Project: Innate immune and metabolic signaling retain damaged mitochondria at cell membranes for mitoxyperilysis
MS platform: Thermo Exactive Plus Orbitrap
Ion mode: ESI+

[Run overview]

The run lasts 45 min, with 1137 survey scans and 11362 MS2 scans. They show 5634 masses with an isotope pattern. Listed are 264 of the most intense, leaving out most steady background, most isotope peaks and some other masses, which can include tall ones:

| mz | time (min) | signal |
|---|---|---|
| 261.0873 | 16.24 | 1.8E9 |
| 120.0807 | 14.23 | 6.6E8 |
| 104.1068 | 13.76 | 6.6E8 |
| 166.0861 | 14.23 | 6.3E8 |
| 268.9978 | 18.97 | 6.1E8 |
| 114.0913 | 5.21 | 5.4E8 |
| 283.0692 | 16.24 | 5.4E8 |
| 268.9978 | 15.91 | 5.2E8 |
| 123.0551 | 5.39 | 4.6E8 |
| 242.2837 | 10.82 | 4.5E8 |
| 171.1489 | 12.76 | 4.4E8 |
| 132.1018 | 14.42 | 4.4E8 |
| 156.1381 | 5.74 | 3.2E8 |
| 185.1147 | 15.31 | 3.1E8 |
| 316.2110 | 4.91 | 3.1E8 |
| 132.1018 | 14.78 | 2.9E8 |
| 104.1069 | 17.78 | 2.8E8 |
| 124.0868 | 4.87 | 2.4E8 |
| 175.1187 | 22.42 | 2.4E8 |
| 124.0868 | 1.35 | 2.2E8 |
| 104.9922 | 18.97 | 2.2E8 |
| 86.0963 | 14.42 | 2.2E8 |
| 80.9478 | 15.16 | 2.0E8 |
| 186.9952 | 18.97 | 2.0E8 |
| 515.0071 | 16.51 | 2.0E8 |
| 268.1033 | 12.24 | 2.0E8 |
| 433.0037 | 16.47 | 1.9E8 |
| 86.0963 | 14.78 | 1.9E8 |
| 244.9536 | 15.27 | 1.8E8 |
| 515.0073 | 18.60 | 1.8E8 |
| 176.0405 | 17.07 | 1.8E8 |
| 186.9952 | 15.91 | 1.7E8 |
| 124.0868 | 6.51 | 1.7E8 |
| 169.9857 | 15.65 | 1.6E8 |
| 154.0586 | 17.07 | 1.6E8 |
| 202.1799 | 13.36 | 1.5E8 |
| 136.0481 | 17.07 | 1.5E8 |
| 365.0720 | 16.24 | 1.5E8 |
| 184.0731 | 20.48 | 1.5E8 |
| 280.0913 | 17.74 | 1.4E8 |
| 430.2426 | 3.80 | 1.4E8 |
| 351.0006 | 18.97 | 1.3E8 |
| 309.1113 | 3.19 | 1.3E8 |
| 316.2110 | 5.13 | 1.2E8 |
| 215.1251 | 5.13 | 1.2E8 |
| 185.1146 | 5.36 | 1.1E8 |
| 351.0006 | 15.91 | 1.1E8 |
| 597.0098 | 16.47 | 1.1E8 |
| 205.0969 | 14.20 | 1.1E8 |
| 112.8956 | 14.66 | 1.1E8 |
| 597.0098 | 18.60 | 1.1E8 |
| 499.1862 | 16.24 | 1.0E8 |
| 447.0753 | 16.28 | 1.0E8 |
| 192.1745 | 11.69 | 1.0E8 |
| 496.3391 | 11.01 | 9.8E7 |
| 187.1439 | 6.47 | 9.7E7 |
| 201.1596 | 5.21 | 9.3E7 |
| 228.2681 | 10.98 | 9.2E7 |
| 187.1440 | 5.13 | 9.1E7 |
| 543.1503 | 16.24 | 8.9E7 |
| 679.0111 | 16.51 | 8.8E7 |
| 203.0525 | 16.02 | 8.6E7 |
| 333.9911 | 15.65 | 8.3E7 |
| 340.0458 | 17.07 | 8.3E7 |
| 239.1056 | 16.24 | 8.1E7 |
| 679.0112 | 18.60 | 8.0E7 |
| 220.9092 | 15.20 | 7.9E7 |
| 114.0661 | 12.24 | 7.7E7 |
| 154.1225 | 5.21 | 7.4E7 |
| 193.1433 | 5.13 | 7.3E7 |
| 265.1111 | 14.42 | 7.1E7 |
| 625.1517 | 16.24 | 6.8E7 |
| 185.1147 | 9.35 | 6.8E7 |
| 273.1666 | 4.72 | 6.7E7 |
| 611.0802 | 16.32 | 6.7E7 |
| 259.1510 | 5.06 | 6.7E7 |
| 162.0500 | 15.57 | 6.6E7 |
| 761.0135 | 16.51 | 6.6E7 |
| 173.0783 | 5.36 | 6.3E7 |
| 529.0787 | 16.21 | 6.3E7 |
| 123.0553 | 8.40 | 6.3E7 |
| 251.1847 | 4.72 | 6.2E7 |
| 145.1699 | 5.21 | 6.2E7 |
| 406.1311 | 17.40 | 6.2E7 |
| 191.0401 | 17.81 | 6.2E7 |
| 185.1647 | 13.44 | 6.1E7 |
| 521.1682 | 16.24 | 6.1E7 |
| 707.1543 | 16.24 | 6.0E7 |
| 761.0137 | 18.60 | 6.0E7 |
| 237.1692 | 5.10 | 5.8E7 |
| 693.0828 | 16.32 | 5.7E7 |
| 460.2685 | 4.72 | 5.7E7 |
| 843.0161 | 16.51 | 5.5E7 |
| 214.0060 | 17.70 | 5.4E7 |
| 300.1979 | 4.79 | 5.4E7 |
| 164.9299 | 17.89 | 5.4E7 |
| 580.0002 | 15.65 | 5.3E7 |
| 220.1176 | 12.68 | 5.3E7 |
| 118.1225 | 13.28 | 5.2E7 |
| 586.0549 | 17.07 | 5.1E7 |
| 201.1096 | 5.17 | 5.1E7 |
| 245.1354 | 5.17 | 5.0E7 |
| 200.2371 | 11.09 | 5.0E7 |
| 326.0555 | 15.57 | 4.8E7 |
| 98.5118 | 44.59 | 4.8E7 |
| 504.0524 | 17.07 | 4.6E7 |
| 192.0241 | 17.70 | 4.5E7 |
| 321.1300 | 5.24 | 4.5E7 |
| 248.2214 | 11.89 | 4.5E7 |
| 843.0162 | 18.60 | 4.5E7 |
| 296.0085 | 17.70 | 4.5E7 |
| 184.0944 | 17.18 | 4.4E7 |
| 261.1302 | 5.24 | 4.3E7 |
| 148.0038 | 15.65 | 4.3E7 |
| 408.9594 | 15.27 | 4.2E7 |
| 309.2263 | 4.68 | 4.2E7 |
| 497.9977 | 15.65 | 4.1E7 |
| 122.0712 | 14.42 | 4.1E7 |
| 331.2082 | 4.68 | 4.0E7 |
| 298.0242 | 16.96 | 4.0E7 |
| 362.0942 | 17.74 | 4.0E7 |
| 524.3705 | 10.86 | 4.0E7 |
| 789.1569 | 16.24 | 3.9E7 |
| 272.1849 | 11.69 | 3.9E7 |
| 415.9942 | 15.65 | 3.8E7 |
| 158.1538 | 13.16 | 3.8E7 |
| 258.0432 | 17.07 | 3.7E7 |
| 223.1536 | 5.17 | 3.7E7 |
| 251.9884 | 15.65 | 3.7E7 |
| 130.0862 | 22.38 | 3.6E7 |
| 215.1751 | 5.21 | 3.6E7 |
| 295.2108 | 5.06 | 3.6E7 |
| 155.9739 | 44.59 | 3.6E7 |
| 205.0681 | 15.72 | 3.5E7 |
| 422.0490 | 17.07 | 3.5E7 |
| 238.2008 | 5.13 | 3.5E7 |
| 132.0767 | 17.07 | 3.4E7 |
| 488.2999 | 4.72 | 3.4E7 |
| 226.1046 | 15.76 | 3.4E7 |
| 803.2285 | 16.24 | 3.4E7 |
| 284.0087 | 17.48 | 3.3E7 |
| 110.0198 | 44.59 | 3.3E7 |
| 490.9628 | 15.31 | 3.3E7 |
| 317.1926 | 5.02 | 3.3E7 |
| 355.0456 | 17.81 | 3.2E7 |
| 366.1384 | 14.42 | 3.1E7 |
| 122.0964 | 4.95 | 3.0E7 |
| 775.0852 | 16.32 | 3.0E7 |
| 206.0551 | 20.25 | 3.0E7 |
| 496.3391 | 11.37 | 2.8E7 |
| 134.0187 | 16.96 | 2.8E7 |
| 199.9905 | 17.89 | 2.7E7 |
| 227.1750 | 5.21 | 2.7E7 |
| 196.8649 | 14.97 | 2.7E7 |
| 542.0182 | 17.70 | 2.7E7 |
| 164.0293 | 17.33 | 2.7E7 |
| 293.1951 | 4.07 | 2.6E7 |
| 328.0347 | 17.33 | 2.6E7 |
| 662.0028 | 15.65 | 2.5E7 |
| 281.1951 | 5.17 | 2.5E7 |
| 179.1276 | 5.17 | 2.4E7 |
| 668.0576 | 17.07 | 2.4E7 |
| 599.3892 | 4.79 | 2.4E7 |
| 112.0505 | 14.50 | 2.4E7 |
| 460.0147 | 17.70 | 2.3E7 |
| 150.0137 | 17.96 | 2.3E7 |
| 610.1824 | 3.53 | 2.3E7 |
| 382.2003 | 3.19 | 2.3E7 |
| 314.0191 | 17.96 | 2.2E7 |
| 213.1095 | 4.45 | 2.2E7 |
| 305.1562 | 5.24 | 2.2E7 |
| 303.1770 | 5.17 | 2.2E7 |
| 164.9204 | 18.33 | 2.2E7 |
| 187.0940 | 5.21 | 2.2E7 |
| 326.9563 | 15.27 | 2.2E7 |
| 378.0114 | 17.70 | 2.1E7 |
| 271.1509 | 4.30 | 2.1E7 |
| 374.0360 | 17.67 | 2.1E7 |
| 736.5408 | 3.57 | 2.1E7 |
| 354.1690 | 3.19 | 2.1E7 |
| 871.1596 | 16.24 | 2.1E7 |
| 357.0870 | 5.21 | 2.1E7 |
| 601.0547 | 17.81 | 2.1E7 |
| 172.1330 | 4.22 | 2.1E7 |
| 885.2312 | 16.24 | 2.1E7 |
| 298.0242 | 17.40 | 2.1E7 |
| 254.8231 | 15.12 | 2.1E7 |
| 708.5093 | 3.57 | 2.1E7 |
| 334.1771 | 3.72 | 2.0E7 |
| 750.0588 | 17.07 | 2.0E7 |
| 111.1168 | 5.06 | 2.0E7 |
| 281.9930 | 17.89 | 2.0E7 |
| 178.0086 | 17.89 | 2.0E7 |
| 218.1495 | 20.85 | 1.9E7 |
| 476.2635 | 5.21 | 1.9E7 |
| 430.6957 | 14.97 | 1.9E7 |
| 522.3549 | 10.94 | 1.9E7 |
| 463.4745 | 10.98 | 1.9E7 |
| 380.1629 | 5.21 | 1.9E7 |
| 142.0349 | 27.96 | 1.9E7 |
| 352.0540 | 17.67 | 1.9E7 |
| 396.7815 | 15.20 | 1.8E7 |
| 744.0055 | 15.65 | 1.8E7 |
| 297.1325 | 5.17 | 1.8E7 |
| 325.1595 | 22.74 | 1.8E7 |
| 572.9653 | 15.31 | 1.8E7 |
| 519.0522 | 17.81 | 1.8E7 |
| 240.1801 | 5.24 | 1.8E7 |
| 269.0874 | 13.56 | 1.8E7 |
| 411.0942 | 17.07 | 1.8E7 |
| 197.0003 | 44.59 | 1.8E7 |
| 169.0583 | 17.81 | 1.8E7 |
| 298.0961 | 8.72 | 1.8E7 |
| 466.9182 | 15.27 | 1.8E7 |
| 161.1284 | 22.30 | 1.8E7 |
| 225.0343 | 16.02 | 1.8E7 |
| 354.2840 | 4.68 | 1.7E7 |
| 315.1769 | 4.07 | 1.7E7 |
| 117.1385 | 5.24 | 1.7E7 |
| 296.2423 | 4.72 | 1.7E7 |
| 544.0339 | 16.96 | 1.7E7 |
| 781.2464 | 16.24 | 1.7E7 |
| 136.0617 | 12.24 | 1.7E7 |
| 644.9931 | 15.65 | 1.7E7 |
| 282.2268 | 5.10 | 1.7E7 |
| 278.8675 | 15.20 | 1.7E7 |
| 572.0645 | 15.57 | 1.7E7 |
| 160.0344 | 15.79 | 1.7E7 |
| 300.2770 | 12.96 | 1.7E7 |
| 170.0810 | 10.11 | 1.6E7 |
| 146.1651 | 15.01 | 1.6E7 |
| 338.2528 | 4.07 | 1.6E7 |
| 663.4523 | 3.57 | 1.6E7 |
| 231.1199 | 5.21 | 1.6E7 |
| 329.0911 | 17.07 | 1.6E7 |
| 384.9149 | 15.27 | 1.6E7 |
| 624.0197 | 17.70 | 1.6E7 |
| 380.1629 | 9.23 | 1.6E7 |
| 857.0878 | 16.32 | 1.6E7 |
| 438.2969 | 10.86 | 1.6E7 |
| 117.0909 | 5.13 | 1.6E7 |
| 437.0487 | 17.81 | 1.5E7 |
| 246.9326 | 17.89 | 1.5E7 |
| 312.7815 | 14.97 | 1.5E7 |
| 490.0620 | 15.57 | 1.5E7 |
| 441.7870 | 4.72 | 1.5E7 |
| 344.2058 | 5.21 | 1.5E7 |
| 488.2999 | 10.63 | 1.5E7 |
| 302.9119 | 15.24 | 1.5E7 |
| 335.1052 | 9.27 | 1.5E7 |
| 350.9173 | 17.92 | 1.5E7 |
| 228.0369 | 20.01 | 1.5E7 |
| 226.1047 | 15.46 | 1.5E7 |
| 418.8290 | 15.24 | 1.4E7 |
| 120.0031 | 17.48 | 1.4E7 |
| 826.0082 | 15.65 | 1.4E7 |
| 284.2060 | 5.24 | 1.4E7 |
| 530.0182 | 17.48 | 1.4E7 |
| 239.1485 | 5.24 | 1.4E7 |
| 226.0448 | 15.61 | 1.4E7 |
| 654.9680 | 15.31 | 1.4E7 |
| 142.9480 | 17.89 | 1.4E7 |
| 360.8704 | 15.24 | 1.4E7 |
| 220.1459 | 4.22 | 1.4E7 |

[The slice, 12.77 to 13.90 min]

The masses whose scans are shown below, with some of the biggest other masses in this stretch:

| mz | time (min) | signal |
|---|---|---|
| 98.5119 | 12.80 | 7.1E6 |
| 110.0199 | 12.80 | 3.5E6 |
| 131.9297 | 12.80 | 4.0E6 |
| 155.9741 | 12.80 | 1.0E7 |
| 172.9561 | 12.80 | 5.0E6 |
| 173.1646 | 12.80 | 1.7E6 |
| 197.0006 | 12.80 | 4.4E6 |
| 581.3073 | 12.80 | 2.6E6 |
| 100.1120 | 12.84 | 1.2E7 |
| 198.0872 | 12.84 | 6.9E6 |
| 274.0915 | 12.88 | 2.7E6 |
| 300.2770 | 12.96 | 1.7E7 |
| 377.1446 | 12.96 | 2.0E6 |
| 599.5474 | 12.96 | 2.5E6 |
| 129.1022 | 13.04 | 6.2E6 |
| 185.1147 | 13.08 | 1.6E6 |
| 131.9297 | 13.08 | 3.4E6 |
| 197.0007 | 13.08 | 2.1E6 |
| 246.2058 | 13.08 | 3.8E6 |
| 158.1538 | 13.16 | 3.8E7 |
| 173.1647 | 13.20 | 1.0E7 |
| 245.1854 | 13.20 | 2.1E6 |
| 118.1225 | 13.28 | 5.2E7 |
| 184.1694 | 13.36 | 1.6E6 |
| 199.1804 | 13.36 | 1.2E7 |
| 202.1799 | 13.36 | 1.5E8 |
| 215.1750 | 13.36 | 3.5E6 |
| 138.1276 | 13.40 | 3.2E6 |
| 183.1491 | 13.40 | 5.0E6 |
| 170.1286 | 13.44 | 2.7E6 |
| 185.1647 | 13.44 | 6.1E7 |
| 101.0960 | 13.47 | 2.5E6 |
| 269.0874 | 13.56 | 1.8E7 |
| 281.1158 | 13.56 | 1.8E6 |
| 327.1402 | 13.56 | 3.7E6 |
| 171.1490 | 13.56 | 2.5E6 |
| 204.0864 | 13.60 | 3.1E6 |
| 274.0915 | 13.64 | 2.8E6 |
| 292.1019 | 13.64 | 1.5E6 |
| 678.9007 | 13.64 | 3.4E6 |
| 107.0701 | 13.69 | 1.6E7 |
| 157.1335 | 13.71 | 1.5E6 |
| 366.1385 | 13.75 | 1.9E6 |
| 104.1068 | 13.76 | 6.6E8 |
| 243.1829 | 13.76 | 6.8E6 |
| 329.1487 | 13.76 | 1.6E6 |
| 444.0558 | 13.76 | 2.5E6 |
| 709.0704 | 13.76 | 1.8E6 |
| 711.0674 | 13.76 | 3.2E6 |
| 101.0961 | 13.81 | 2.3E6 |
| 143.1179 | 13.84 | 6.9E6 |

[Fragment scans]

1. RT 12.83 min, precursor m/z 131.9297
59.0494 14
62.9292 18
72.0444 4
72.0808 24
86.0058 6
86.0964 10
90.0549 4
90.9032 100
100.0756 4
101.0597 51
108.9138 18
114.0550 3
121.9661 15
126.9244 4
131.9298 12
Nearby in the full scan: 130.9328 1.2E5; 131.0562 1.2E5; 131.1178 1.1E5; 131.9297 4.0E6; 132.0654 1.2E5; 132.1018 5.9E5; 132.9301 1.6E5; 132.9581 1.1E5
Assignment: No annotation.

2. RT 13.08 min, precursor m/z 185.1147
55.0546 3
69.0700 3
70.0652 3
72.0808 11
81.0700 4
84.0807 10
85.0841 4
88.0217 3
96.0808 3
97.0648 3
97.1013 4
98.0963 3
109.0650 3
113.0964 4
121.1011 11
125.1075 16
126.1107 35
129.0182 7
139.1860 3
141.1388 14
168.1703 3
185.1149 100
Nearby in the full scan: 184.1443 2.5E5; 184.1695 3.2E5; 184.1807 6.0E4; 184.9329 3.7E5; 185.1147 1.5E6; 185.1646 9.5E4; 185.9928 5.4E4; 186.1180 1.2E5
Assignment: By mass alone: 125.1075 C7H13N2+, 113.0964 C7H13O+, 109.0650 C7H9O+.

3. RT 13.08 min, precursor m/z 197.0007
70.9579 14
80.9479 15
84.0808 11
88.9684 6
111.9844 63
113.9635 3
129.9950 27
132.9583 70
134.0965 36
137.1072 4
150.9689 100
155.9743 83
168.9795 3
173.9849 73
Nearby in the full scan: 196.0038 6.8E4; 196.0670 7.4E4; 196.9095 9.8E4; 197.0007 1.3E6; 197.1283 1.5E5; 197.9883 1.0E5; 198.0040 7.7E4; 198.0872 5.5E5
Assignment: Reads as inorganic or metal-containing ion. Estimated probability 0.80.

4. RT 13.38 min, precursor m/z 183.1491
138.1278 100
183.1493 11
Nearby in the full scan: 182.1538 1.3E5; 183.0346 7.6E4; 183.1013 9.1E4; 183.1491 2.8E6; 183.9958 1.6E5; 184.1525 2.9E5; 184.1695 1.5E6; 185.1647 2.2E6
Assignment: Best ion formula, uncertain: C10H19N2O+. This ion alone may not settle the call. Estimated probability 0.87.
Peaks: 183.1493 precursor; 138.1278 C9H16N+

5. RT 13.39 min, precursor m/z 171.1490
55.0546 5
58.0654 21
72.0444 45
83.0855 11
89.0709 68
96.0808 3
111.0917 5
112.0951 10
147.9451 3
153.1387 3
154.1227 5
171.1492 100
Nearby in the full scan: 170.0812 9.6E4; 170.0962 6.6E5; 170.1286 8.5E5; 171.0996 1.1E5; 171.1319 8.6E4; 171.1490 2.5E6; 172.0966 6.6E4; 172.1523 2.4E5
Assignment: C9H19N2O+; most likely C9H18N2O as [M+H]+. No structure assigned. Estimated probability 0.88.
Candidates for C9H18N2O [M+H]+, with the chance of each: 3-Cyclohexyl-1,1-dimethylurea, CN(C)C(=O)NC1CCCCC1: 27%; other: 73%
Peaks: 171.1492 precursor; 154.1227 C9H16NO+; 153.1387 C9H17N2+; 111.0917 C6H11N2+; 96.0808 C6H10N+; 89.0709 C3H9N2O+; 83.0855 C6H11+; 72.0444 C3H6NO+; 58.0654 C3H8N+; 55.0546 C4H7+

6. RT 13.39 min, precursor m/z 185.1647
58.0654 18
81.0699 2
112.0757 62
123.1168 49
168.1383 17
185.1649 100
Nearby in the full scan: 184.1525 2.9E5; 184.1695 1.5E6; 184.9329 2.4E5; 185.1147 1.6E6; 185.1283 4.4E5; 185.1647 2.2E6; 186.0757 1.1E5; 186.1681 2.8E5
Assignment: Composition C10H21N2O+; not identified further. Estimated probability 1.00.
Peaks: 185.1649 precursor; 168.1383 C10H18NO+; 123.1168 C9H15+; 112.0757 C6H10NO+; 58.0654 C3H8N+

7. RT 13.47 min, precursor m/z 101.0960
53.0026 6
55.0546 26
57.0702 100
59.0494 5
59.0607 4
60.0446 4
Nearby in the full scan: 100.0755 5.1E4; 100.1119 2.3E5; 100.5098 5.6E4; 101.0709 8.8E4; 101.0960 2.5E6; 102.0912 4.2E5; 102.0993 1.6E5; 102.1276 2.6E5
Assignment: C6H13O+; most likely C6H12O as [M+H]+. No structure assigned. Estimated probability 0.91. Likely class: Organooxygen compounds.
Candidates, with the chance of each: n-Butyl vinyl ether, C=COCCCC as [M+H]+: 9%; 2-Butoxyethanol, CCCCOCCO as [M+H-H2O]+: 4%; 1-ethenoxy-2-methylpropane, C=COCC(C)C as [M+H]+: 4%; 3-methylpentanal, CCC(C)CC=O as [M+H]+: 3%; 3,3-Dimethylbutyraldehyde, CC(C)(C)CC=O as [M+H]+: 3%; other: 77%
Peaks: 59.0494 C3H7O+; 57.0702 C4H9+; 55.0546 C4H7+

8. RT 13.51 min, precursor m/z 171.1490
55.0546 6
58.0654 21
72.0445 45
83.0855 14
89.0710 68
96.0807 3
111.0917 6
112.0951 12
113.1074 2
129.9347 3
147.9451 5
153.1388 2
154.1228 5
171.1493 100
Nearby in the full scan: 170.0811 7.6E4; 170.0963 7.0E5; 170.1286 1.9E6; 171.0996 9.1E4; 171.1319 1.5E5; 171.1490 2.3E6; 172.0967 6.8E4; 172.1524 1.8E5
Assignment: C9H19N2O+; most likely C9H18N2O as [M+H]+. No structure assigned. Estimated probability 0.88.
Candidates for C9H18N2O [M+H]+, with the chance of each: 3-Cyclohexyl-1,1-dimethylurea, CN(C)C(=O)NC1CCCCC1: 27%; other: 73%
Peaks: 171.1493 precursor; 154.1228 C9H16NO+; 111.0917 C6H11N2+; 96.0807 C6H10N+; 89.0710 C3H9N2O+; 83.0855 C6H11+; 72.0445 C3H6NO+; 58.0654 C3H8N+; 55.0546 C4H7+

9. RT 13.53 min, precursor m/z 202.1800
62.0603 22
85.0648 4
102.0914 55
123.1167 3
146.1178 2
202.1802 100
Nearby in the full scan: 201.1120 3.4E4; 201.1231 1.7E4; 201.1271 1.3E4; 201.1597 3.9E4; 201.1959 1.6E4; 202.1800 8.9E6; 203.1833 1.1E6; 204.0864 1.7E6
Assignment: C11H23NO2, seen as [M+H]+. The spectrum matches 4-Hydroxy-1-(2-hydroxyethyl)-2,2,6,6-tetramethylpiperidine, CC1(C)CC(O)CC(C)(C)N1CCO (MSI level 2). Regioisomers cannot be ruled out by MS2.
Peaks: 202.1802 precursor; 146.1178 C7H16NO2+; 123.1167 C9H15+; 102.0914 C5H12NO+; 85.0648 C5H9O+; 62.0603 C2H8NO+

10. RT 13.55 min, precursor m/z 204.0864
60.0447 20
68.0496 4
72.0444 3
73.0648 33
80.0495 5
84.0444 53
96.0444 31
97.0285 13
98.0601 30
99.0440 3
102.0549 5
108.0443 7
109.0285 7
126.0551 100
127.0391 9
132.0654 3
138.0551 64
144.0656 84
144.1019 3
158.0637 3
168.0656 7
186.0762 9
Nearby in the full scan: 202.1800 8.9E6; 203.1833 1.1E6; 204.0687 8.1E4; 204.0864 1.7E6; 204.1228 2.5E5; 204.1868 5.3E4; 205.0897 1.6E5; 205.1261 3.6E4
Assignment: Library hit: N-acetylglucosamine; C8H15NO6; [M+H-H2O]+; O1C(O)C(N=C(C)O)C(O)C(O)C1CO. The isomer N-Acetyl-D-Mannosamine (CC(=O)NC(C=O)C(O)C(O)C(O)CO) fits about as well. (Organic oxygen compounds / Organooxygen compounds).
Peaks: 186.0762 C8H12NO4+; 168.0656 C8H10NO3+; 144.0656 C6H10NO3+; 138.0551 C7H8NO2+; 127.0391 C6H7O3+; 126.0551 C6H8NO2+; 109.0285 C6H5O2+; 108.0443 C6H6NO+; 99.0440 C5H7O2+; 98.0601 C5H8NO+; 97.0285 C5H5O2+; 96.0444 C5H6NO+; 84.0444 C4H6NO+; 80.0495 C5H6N+; 72.0444 C3H6NO+; 68.0496 C4H6N+; 60.0447 C2H6NO+

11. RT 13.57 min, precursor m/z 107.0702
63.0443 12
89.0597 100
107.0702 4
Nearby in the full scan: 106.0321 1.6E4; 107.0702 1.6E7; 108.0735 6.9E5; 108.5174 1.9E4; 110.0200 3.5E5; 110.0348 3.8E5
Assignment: Composition C4H11O3+; not identified further. Estimated probability 1.00.
Candidates for C4H10O3 [M+H]+, with the chance of each: Diethylene glycol, OCCOCCO: 11%; 1,2,4-Butanetriol, OCCC(O)CO: 6%; other: 83%
Peaks: 107.0702 precursor; 89.0597 C4H9O2+; 63.0443 C2H7O2+

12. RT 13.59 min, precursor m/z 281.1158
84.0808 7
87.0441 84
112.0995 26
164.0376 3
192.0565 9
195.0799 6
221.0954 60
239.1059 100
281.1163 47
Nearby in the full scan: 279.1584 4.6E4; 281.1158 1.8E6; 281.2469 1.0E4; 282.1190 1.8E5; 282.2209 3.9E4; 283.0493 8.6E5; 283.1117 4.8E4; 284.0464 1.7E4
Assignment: [M+H]+ of C10H20N2O5S, probably 2-[4-(2-acetyloxyethyl)piperazin-1-yl]ethanesulfonic acid, CC(=O)OCCN1CCN(CCS(=O)(=O)O)CC1. Estimated probability 0.73. Likely class: Diazinanes.
Candidates for C10H20N2O5S [M+H]+, with the chance of each: 2-[4-(2-acetyloxyethyl)piperazin-1-yl]ethanesulfonic acid, CC(=O)OCCN1CCN(CCS(=O)(=O)O)CC1: 73%; other: 27%
Peaks: 281.1163 precursor; 239.1059 C8H19N2O4S+; 221.0954 C8H17N2O3S+ (piece *CCN1CCN(CCS(=O)(=O)O)CC1); 195.0799 C6H15N2O3S+ (piece *N1CCN(CCS(=O)(=O)O)CC1); 87.0441 C4H7O2+ (piece *CCOC(C)=O); 84.0808 C5H10N+

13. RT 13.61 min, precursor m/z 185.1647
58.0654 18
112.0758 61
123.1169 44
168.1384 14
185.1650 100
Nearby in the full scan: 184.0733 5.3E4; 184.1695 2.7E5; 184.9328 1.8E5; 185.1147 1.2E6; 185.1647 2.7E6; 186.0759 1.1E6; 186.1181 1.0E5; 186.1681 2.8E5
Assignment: Composition C10H21N2O+; not identified further. Estimated probability 1.00.
Peaks: 185.1650 precursor; 168.1384 C10H18NO+; 123.1169 C9H15+; 112.0758 C6H10NO+; 58.0654 C3H8N+

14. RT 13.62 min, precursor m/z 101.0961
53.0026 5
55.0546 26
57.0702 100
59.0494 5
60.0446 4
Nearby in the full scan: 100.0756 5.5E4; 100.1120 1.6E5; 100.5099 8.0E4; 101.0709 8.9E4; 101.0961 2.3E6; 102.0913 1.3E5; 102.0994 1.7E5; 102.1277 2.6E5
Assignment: C6H13O+; most likely C6H12O as [M+H]+. No structure assigned. Estimated probability 0.91. Likely class: Organooxygen compounds.
Candidates, with the chance of each: n-Butyl vinyl ether, C=COCCCC as [M+H]+: 9%; 2-Butoxyethanol, CCCCOCCO as [M+H-H2O]+: 4%; 1-ethenoxy-2-methylpropane, C=COCC(C)C as [M+H]+: 4%; 3-methylpentanal, CCC(C)CC=O as [M+H]+: 3%; 3,3-Dimethylbutyraldehyde, CC(C)(C)CC=O as [M+H]+: 3%; other: 77%
Peaks: 59.0494 C3H7O+; 57.0702 C4H9+; 55.0546 C4H7+

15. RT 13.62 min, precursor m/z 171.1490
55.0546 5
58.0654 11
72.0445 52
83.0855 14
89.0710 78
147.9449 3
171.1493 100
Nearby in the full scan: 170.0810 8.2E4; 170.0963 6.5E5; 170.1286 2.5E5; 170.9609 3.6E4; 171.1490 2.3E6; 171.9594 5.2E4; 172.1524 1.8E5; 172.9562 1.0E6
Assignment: C9H19N2O+; most likely C9H18N2O as [M+H]+. No structure assigned. Estimated probability 0.90.
Candidates for C9H18N2O [M+H]+, with the chance of each: 3-Cyclohexyl-1,1-dimethylurea, CN(C)C(=O)NC1CCCCC1: 28%; other: 72%
Peaks: 171.1493 precursor; 89.0710 C3H9N2O+; 83.0855 C6H11+; 72.0445 C3H6NO+; 58.0654 C3H8N+; 55.0546 C4H7+

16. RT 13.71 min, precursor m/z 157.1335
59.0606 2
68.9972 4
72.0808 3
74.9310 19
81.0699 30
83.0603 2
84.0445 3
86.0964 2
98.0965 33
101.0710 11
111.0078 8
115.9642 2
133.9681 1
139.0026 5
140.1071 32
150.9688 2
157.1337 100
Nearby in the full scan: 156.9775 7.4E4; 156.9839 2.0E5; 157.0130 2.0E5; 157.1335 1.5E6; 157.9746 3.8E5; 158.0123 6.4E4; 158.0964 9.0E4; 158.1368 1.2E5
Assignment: C8H17N2O+; most likely C8H16N2O as [M+H]+. No structure assigned. Estimated probability 0.72.
Peaks: 157.1337 precursor; 140.1071 C8H14NO+; 101.0710 C4H9N2O+; 98.0965 C6H12N+; 86.0964 C5H12N+; 84.0445 C4H6NO+; 83.0603 C4H7N2+; 81.0699 C6H9+; 72.0808 C4H10N+; 59.0606 C2H7N2+

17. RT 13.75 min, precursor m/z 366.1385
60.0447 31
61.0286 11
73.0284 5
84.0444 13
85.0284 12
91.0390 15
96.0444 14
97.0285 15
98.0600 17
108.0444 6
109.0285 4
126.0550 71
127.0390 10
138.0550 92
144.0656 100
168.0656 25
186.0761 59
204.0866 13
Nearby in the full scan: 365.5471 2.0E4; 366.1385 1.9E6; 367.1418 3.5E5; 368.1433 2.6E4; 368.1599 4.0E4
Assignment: Composition C14H24NO10+; not identified further. Estimated probability 1.00. Likely class: Organooxygen compounds.
Peaks: 204.0866 C8H14NO5+; 186.0761 C8H12NO4+; 168.0656 C8H10NO3+; 144.0656 C6H10NO3+; 138.0550 C7H8NO2+; 127.0390 C6H7O3+; 126.0550 C6H8NO2+; 108.0444 C6H6NO+; 98.0600 C5H8NO+; 97.0285 C5H5O2+; 96.0444 C5H6NO+; 91.0390 C3H7O3+; 85.0284 C4H5O2+; 84.0444 C4H6NO+; 73.0284 C3H5O2+; 61.0286 C2H5O2+; 60.0447 C2H6NO+

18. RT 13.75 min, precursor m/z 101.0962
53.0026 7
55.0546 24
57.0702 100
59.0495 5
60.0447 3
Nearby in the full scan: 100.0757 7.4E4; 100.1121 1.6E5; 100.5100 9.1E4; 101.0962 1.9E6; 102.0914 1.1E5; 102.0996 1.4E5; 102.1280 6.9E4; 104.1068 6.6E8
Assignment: C6H13O+; most likely C6H12O as [M+H]+. No structure assigned. Estimated probability 0.90. Likely class: Organooxygen compounds.
Candidates, with the chance of each: n-Butyl vinyl ether, C=COCCCC as [M+H]+: 9%; 2-Butoxyethanol, CCCCOCCO as [M+H-H2O]+: 4%; 1-ethenoxy-2-methylpropane, C=COCC(C)C as [M+H]+: 4%; 3-methylpentanal, CCC(C)CC=O as [M+H]+: 3%; 3,3-Dimethylbutyraldehyde, CC(C)(C)CC=O as [M+H]+: 3%; other: 77%
Peaks: 59.0495 C3H7O+; 57.0702 C4H9+; 55.0546 C4H7+

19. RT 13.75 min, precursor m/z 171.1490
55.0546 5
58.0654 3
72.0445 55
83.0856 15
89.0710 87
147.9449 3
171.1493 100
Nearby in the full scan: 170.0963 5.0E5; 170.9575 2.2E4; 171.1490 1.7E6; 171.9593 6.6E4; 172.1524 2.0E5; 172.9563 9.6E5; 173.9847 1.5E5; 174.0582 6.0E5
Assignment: C9H19N2O+; most likely C9H18N2O as [M+H]+. No structure assigned. Estimated probability 0.90.
Candidates for C9H18N2O [M+H]+, with the chance of each: 3-Cyclohexyl-1,1-dimethylurea, CN(C)C(=O)NC1CCCCC1: 28%; other: 72%
Peaks: 171.1493 precursor; 89.0710 C3H9N2O+; 83.0856 C6H11+; 72.0445 C3H6NO+; 55.0546 C4H7+

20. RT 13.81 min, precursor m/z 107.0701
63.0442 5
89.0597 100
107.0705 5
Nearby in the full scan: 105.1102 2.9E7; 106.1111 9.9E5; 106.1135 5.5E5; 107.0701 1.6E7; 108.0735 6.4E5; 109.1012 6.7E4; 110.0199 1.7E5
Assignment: C4H11O3+; most likely C4H10O3 as [M+H]+. No structure assigned. Estimated probability 0.70.
Candidates for C4H10O3 [M+H]+, with the chance of each: Diethylene glycol, OCCOCCO: 42%; 1,2,4-Butanetriol, OCCC(O)CO: 19%; 3-methoxypropane-1,2-diol, COCC(O)CO: 11%; 1-Deoxy-threitol, CC(O)C(O)CO: 6%; other: 22%
Peaks: 107.0705 precursor; 89.0597 C4H9O2+; 63.0442 C2H7O2+

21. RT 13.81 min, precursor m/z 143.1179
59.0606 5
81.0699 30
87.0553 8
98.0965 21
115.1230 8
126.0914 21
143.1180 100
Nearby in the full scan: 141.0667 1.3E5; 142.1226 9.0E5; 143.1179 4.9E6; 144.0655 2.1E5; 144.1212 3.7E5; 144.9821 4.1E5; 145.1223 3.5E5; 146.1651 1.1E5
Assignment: C7H15N2O+; most likely C7H14N2O as [M+H]+. No structure assigned. Estimated probability 0.72.
Peaks: 143.1180 precursor; 126.0914 C7H12NO+; 115.1230 C6H15N2+; 98.0965 C6H12N+; 87.0553 C3H7N2O+; 81.0699 C6H9+; 59.0606 C2H7N2+

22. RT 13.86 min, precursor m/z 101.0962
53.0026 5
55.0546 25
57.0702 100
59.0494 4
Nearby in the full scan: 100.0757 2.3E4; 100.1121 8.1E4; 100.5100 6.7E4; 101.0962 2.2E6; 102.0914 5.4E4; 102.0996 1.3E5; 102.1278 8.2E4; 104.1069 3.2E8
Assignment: C6H13O+; most likely C6H12O as [M+H]+. No structure assigned. Estimated probability 0.91. Likely class: Organooxygen compounds.
Candidates, with the chance of each: n-Butyl vinyl ether, C=COCCCC as [M+H]+: 9%; 2-Butoxyethanol, CCCCOCCO as [M+H-H2O]+: 4%; 1-ethenoxy-2-methylpropane, C=COCC(C)C as [M+H]+: 4%; 3-methylpentanal, CCC(C)CC=O as [M+H]+: 3%; 3,3-Dimethylbutyraldehyde, CC(C)(C)CC=O as [M+H]+: 3%; other: 77%
Peaks: 59.0494 C3H7O+; 57.0702 C4H9+; 55.0546 C4H7+

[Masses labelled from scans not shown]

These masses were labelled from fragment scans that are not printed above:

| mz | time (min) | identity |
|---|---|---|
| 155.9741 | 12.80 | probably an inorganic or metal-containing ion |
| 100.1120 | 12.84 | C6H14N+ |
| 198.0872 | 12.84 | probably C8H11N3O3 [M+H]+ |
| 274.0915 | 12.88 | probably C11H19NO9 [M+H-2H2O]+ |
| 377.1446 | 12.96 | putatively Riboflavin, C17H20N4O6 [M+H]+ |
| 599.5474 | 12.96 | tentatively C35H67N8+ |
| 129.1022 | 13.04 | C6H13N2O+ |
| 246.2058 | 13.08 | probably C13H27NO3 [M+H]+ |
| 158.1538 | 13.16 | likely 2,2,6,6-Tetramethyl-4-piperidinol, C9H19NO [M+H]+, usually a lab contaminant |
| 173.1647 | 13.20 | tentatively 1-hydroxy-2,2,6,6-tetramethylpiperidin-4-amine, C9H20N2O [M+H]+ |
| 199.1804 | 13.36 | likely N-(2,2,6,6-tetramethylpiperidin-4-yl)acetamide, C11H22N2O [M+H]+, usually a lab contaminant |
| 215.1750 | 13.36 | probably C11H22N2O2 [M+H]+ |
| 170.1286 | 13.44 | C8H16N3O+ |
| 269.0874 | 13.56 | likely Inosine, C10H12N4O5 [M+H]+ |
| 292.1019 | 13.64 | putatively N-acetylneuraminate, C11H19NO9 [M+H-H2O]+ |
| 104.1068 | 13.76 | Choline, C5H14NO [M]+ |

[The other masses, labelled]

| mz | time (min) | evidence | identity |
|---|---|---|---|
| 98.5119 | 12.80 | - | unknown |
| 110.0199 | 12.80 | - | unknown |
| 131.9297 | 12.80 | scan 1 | unknown |
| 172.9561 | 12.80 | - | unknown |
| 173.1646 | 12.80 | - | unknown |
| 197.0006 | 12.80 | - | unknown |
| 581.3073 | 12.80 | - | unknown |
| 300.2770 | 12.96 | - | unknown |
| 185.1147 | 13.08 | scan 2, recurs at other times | unknown (perhaps background, or a peak's tail) |
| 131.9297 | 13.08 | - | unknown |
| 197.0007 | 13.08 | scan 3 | probably an inorganic or metal-containing ion |
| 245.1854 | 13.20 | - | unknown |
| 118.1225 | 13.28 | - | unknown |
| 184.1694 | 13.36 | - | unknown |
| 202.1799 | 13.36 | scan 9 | putatively 4-Hydroxy-1-(2-hydroxyethyl)-2,2,6,6-tetramethylpiperidine, C11H23NO2 [M+H]+, usually a lab contaminant |
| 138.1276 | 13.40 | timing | probably an in-source fragment of the molecule that gives 183.1491 (tentatively C10H19N2O+) |
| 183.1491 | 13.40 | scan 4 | tentatively C10H19N2O+ |
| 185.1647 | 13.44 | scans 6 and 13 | C10H21N2O+ |
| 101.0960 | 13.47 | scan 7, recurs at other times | probably C6H12O [M+H]+ (perhaps background, or a peak's tail) |
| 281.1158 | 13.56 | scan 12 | likely 2-[4-(2-acetyloxyethyl)piperazin-1-yl]ethanesulfonic acid, C10H20N2O5S [M+H]+, usually a lab contaminant |
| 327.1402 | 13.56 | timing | probably [M+NH4]+ of the molecule that gives 292.1019 (putatively N-acetylneuraminate) |
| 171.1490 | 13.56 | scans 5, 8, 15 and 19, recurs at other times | probably C9H18N2O [M+H]+ (perhaps background, or a peak's tail) |
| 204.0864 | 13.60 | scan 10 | putatively N-acetylglucosamine or an isomer, C8H15NO6 [M+H-H2O]+ |
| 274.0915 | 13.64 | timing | probably [M+H-2H2O]+ of the molecule that gives 292.1019 (putatively N-acetylneuraminate) |
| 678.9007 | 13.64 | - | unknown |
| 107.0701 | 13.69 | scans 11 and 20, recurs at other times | probably C4H10O3 [M+H]+ (perhaps background, or a peak's tail) |
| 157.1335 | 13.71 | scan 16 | probably C8H16N2O [M+H]+ |
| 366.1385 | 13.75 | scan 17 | C14H24NO10+ |
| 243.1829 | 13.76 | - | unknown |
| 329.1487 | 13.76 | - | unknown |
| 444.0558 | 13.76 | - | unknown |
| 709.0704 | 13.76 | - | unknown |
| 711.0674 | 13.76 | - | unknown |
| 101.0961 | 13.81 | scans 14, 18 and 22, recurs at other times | probably C6H12O [M+H]+ (perhaps background, or a peak's tail) |
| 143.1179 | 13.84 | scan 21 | probably C7H14N2O [M+H]+ |

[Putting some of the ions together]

- At 13.64 min, 3 masses probably come from one molecule, putatively N-acetylneuraminate (C11H19NO9): 292.1019 [M+H-H2O]+, 327.1402 [M+NH4]+ and 274.0915 [M+H-2H2O]+.